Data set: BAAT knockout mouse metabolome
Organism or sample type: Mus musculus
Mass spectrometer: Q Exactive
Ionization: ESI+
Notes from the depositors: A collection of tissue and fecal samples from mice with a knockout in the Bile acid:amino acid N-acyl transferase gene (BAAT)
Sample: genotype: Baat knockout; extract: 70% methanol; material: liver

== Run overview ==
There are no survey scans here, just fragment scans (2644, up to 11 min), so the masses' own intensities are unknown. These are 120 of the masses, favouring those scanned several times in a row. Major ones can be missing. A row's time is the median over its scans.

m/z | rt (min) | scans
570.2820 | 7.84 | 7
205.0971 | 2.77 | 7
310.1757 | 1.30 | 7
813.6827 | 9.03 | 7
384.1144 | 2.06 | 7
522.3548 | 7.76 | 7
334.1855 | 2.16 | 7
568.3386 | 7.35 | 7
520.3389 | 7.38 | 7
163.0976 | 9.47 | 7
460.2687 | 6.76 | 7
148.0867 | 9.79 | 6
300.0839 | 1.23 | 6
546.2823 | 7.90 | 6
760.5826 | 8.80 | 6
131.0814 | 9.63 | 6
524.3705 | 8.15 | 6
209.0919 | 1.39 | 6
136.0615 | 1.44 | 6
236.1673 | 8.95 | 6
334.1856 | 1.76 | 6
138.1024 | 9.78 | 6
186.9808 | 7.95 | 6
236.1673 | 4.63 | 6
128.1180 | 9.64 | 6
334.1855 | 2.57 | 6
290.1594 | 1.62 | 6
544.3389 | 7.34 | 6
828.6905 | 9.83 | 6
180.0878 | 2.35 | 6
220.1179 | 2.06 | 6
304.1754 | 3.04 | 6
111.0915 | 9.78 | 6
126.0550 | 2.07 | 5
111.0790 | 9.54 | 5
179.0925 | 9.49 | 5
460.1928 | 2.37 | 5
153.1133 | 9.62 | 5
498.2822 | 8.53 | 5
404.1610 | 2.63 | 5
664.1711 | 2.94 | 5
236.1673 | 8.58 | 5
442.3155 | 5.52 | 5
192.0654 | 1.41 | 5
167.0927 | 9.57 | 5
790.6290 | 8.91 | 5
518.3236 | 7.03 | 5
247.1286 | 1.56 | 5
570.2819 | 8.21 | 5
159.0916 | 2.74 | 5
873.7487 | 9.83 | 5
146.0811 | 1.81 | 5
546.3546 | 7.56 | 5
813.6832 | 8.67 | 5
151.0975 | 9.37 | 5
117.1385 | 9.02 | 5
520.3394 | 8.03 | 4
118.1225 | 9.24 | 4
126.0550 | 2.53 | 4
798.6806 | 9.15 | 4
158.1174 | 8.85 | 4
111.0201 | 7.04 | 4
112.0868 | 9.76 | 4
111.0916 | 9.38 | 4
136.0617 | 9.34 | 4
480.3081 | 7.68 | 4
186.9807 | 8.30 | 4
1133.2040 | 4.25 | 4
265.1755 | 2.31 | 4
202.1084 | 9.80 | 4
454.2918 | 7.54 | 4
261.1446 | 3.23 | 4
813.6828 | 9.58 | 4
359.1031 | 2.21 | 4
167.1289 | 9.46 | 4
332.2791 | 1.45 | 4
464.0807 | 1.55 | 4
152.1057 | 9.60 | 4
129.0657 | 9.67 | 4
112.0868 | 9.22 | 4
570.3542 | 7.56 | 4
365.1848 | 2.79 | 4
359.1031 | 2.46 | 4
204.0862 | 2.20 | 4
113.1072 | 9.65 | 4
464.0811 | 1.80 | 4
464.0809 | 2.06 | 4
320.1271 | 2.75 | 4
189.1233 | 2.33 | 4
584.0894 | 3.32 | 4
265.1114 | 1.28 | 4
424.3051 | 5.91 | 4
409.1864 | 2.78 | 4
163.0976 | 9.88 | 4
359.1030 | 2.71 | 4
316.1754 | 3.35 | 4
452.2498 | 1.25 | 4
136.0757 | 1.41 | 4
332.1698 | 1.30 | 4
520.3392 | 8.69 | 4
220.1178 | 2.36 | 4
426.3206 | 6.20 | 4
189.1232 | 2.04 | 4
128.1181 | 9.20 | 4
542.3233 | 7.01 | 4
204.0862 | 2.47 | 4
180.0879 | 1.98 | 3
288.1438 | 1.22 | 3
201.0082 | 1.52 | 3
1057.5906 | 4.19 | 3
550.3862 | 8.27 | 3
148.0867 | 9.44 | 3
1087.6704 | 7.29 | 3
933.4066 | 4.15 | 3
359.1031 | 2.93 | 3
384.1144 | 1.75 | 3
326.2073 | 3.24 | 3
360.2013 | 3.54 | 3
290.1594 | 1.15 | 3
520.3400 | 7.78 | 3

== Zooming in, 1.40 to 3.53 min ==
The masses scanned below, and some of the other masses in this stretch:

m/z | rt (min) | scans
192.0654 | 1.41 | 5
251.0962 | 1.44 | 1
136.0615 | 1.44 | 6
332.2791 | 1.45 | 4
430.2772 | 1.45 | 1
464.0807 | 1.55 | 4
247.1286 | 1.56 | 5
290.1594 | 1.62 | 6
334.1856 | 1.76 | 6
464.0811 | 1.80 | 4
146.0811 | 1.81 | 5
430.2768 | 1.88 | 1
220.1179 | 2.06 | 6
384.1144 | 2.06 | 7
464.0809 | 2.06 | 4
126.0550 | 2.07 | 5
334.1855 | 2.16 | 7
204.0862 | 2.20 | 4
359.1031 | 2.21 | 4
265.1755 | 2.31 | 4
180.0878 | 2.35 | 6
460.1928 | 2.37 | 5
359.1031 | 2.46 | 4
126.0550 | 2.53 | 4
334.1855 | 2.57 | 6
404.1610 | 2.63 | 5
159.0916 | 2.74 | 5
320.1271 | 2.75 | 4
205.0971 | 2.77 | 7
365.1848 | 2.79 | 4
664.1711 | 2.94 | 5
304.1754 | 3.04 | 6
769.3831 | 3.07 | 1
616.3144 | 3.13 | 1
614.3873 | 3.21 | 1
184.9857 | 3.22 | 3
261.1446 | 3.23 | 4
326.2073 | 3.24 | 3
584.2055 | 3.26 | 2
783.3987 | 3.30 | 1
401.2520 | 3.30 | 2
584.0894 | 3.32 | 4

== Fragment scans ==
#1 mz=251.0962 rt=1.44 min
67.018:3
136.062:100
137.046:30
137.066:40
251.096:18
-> Ion formula probably C10H12N5O3+. What was isolated is the M+1 isotope of that ion.

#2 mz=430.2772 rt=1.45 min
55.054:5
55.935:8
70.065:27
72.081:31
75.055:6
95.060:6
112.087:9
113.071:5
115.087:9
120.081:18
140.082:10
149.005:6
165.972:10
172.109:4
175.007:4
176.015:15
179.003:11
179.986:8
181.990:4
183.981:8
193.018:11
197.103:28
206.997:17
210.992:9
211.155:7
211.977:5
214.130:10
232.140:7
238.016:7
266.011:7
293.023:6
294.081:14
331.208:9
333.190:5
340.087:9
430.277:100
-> Small ions: 140.082 C6H10N3O+, 120.081 C8H10N+, 115.087 C5H11N2O+, 113.071 C5H9N2O+, 112.087 C5H10N3+, 95.060 C5H7N2+, 75.055 C2H7N2O+, 72.081 C4H10N+, 70.065 C4H8N+, 55.054 C4H7+. Commonly read as 120.081 (phenylalanine immonium), 70.065 (proline immonium), though other structures fit.

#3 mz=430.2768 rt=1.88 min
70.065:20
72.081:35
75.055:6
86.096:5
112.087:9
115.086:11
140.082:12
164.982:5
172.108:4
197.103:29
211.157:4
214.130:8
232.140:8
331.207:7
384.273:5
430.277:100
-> Small ions: 115.086 C5H11N2O+, 112.087 C5H10N3+, 86.096 C5H12N+, 75.055 C2H7N2O+, 72.081 C4H10N+, 70.065 C4H8N+. Commonly read as 70.065 (proline immonium), though other structures fit.

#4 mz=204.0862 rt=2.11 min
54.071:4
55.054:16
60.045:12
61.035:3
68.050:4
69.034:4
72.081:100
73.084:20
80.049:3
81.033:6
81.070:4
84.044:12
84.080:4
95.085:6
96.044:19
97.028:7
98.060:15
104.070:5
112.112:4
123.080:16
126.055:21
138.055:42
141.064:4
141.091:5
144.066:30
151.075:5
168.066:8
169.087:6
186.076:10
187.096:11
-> [M+H-H2O]+ of C8H15NO6; a weak lead is N-acetylglucosamine, CC(=O)NC1C(O)OC(CO)C(O)C1O or something close to it.
Ranked candidates: 39% N-acetylglucosamine, CC(=O)NC1C(O)OC(CO)C(O)C1O as [M+H-H2O]+ | 8% CC(=O)NC1C2OCC(O2)C(O)C1O as [M+H]+ | 5% N-Acetyl-D-Mannosamine, CC(=O)NC(C=O)C(O)C(O)C(O)CO as [M+H-H2O]+ | 5% CC(=O)NC1C(O)C(O)OC(CO)C1O as [M+H-H2O]+ | 43% not listed
Annotated peaks: m/z 186.076 C8H12NO4+ (loss of H2O) | m/z 168.066 C8H10NO3+ (loss of 2 H2O) | m/z 144.066 C6H10NO3+ (loss of C2H4O2) | m/z 138.055 C7H8NO2+ | m/z 126.055 C6H8NO2+ (loss of C2H6O3) | m/z 104.070 C4H10NO2+ | m/z 98.060 C5H8NO+ | m/z 97.028 C5H5O2+ | m/z 96.044 C5H6NO+ | m/z 95.085 C7H11+ | m/z 84.044 C4H6NO+ | m/z 81.033 C5H5O+ | m/z 72.081 C4H10N+ | m/z 69.034 C4H5O+ | m/z 60.045 C2H6NO+ | m/z 55.054 C4H7+

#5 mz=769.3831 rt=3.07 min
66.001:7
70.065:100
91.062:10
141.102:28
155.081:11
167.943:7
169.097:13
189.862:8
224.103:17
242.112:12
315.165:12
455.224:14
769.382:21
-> Small ions: 169.097 C8H13N2O2+, 155.081 C7H11N2O2+, 141.102 C7H13N2O+, 70.065 C4H8N+. Commonly read as 70.065 (proline immonium), though other structures fit.

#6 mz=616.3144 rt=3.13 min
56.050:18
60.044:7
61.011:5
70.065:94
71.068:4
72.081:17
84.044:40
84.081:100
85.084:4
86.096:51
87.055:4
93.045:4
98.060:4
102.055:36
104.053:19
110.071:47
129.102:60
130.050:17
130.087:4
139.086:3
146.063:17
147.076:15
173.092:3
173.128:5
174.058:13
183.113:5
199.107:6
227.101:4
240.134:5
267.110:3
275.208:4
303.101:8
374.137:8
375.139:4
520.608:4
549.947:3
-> Small ions: 147.076 C5H11N2O3+, 130.050 C5H8NO3+, 129.102 C6H13N2O+, 110.071 C5H8N3+, 102.055 C4H8NO2+, 86.096 C5H12N+, 84.081 C5H10N+, 84.044 C4H6NO+, 72.081 C4H10N+, 70.065 C4H8N+, 60.044 C2H6NO+, 56.050 C3H6N+. Commonly read as 110.071 (histidine immonium), 86.096 (leucine or isoleucine immonium), 84.081 (lysine or pipecolate immonium), though other structures fit.

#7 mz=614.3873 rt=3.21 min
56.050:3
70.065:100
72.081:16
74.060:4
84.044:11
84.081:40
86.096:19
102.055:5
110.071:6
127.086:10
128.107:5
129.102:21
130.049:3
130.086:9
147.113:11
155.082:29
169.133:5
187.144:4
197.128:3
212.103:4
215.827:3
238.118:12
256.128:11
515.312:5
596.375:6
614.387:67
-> Ion C28H52N7O8+, likely [M+H]+ of C28H51N7O8; structure open.
Ranked candidates for C28H51N7O8 [M+H]+: 14% CC(C)CC(NC(=O)C(NC(=O)C(N)C(C)C)C(C)O)C(=O)NCC(=O)N1CCCC1C(=O)NC(CCCCN)C(=O)O (in silico) | 86% not listed
Annotated peaks: m/z 614.387 C28H52N7O8+ (precursor) | m/z 596.375 C28H50N7O7+ (loss of H2O) | m/z 256.128 C9H16N6O3+• | m/z 238.118 C11H16N3O3+ | m/z 212.103 C9H14N3O3+ | m/z 187.144 C9H19N2O2+ | m/z 169.133 C9H17N2O+ | m/z 155.082 C7H11N2O2+ | m/z 147.113 C6H15N2O2+ | m/z 130.086 C6H12NO2+ | m/z 129.102 C6H13N2O+ | m/z 128.107 C7H14NO+ | m/z 127.086 C6H11N2O+ | m/z 110.071 C5H8N3+ | m/z 102.055 C4H8NO2+ | m/z 86.096 C5H12N+ | m/z 84.081 C5H10N+ | m/z 84.044 C4H6NO+ | m/z 72.081 C4H10N+ | m/z 70.065 C4H8N+

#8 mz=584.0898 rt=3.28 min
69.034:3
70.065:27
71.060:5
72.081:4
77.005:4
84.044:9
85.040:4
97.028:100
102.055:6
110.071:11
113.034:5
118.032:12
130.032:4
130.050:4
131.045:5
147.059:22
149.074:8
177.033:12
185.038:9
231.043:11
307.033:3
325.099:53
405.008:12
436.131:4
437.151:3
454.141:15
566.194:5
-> [M+NH4]+ of C15H24N2O17P2; a weak lead is Uridine diphosphate glucose, O=c1nc(O)ccn1C1OC(COP(=O)(O)OP(=O)(O)OC2OC(CO)C(O)C(O)C2O)C(O)C1O or something close to it. Class: Pyrimidine nucleotides.
Annotated peaks: m/z 405.008 C9H15N2O12P2+ | m/z 325.099 C7H22N2O10P+ | m/z 131.045 C4H7N2O3+ | m/z 113.034 C4H5N2O2+ | m/z 110.071 C5H8N3+ | m/z 102.055 C4H8NO2+ | m/z 97.028 C5H5O2+ | m/z 85.040 C3H5N2O+ | m/z 84.044 C4H6NO+ | m/z 72.081 C4H10N+ | m/z 71.060 C3H7N2+ | m/z 70.065 C4H8N+

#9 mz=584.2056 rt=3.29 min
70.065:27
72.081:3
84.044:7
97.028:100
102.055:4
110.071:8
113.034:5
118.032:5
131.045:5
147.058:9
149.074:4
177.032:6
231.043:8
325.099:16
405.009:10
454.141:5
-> Ion C21H38N5O10S2+, likely [M+H]+ of C21H37N5O10S2; structure open. A better scan would help confirm this.
Ranked candidates for C21H37N5O10S2 [M+H]+: 16% CC(C)(CO)C(O)C(=O)NCCC(=O)NCCSSCC(NC(=O)CCC(N)C(=O)O)C(=O)NCC(=O)O (in silico) | 84% not listed
Annotated peaks: m/z 454.141 C15H28N5O7S2+ | m/z 147.058 C5H11N2OS+ | m/z 131.045 C4H7N2O3+ | m/z 118.032 C4H8NOS+ | m/z 113.034 C4H5N2O2+ | m/z 110.071 C5H8N3+ | m/z 97.028 C5H5O2+ | m/z 84.044 C4H6NO+ | m/z 70.065 C4H8N+

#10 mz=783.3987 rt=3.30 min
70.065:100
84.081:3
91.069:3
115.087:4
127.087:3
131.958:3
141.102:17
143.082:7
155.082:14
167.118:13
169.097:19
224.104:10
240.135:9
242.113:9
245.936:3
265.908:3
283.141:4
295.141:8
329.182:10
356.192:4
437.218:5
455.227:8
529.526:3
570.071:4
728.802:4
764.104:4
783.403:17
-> Small ions: 167.118 C9H15N2O+, 155.082 C7H11N2O2+, 143.082 C6H11N2O2+, 141.102 C7H13N2O+, 70.065 C4H8N+. Commonly read as 70.065 (proline immonium), though other structures fit.

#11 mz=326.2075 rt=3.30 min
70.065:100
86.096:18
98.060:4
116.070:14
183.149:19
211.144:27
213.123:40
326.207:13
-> [M+H]+ of C16H27N3O4; a weak lead is Ile-Pro-Pro, CCC(C)C(N)C(=O)N1CCCC1C(=O)N1CCCC1C(=O)O or something close to it.
Annotated peaks: m/z 326.207 C16H28N3O4+ (precursor) | m/z 213.123 C10H17N2O3+ | m/z 211.144 C11H19N2O2+ | m/z 183.149 C10H19N2O+ | m/z 116.070 C5H10NO2+ | m/z 86.096 C5H12N+ | m/z 70.065 C4H8N+

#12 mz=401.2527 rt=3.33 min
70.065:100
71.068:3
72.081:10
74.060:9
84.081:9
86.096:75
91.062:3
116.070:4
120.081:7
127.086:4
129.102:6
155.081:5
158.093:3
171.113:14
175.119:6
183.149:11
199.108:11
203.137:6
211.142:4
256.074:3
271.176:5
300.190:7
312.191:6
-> Small ions: 171.113 C8H15N2O2+, 155.081 C7H11N2O2+, 129.102 C6H13N2O+, 120.081 C8H10N+, 86.096 C5H12N+, 84.081 C5H10N+, 74.060 C3H8NO+, 72.081 C4H10N+, 70.065 C4H8N+. Commonly read as 86.096 (leucine or isoleucine immonium), 70.065 (proline immonium), though other structures fit.

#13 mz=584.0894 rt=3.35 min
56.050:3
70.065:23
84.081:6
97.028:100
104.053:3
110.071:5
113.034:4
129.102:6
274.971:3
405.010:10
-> [M+NH4]+ of C15H24N2O17P2; a weak lead is Uridine diphosphate glucose, O=c1nc(O)ccn1C1OC(COP(=O)(O)OP(=O)(O)OC2OC(CO)C(O)C(O)C2O)C(O)C1O or something close to it.
Annotated peaks: m/z 405.010 C9H15N2O12P2+ | m/z 129.102 C6H13N2O+ | m/z 113.034 C4H5N2O2+ | m/z 110.071 C5H8N3+ | m/z 97.028 C5H5O2+ | m/z 84.081 C5H10N+ | m/z 70.065 C4H8N+

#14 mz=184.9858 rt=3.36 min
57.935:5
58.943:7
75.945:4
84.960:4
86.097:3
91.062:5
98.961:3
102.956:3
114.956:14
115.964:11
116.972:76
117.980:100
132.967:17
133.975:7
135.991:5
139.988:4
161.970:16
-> Reads as inorganic or metal-containing ion.

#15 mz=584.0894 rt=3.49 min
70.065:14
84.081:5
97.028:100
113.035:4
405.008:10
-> [M+NH4]+ of C15H24N2O17P2; a weak lead is Uridine diphosphate glucose, O=c1nc(O)ccn1C1OC(COP(=O)(O)OP(=O)(O)OC2OC(CO)C(O)C(O)C2O)C(O)C1O or something close to it.
Annotated peaks: m/z 405.008 C9H15N2O12P2+ | m/z 97.028 C5H5O2+ | m/z 84.081 C5H10N+ | m/z 70.065 C4H8N+

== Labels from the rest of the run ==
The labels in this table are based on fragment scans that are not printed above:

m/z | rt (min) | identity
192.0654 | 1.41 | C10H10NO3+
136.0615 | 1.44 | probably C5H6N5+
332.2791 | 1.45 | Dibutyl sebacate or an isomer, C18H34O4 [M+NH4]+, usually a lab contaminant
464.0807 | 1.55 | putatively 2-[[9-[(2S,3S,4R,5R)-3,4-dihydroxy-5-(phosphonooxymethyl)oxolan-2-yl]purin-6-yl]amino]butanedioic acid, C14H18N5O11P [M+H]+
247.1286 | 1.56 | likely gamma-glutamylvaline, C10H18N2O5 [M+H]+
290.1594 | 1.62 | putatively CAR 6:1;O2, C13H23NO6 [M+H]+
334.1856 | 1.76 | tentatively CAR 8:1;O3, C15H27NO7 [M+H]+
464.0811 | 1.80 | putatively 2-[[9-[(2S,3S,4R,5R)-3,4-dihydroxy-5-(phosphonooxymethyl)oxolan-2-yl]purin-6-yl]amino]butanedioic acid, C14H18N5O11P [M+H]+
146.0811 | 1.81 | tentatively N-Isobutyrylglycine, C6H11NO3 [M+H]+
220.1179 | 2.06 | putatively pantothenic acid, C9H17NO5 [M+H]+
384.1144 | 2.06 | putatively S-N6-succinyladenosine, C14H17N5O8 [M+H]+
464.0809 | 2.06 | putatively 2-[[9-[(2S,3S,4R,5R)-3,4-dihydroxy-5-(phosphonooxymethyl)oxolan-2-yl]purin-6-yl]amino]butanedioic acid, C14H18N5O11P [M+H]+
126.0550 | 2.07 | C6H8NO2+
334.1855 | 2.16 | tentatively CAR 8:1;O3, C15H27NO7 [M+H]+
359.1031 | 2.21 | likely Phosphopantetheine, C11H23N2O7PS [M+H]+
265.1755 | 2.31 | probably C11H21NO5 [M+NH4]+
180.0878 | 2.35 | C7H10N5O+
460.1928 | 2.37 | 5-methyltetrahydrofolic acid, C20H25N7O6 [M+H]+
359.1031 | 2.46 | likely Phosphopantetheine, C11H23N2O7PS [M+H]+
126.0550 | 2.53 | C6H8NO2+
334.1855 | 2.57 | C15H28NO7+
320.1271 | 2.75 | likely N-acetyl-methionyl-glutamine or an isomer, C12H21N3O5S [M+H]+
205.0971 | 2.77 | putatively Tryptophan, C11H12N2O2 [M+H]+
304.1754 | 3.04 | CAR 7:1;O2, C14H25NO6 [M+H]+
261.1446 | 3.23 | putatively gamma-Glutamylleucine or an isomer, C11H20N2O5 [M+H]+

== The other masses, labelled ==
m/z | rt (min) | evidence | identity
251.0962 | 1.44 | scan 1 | perhaps an isotope peak of C10H12N5O3+
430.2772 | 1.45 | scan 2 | unassigned
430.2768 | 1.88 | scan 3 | unassigned
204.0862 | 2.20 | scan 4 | tentatively N-acetylglucosamine or an isomer, C8H15NO6 [M+H-H2O]+
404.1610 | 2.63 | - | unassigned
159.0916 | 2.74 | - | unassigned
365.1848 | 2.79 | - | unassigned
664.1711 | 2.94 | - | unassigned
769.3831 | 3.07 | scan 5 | unassigned
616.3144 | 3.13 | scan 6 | unassigned
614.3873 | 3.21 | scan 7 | probably C28H51N7O8 [M+H]+
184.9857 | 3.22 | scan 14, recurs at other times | probably an inorganic or metal-containing ion (perhaps background, or a peak's tail)
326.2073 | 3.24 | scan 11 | tentatively Ile-Pro-Pro or an isomer, C16H27N3O4 [M+H]+
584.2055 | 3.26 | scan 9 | probably C21H37N5O10S2 [M+H]+
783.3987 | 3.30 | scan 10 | unassigned
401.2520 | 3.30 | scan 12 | unassigned
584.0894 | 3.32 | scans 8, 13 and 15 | tentatively Uridine diphosphate glucose or an isomer, C15H24N2O17P2 [M+NH4]+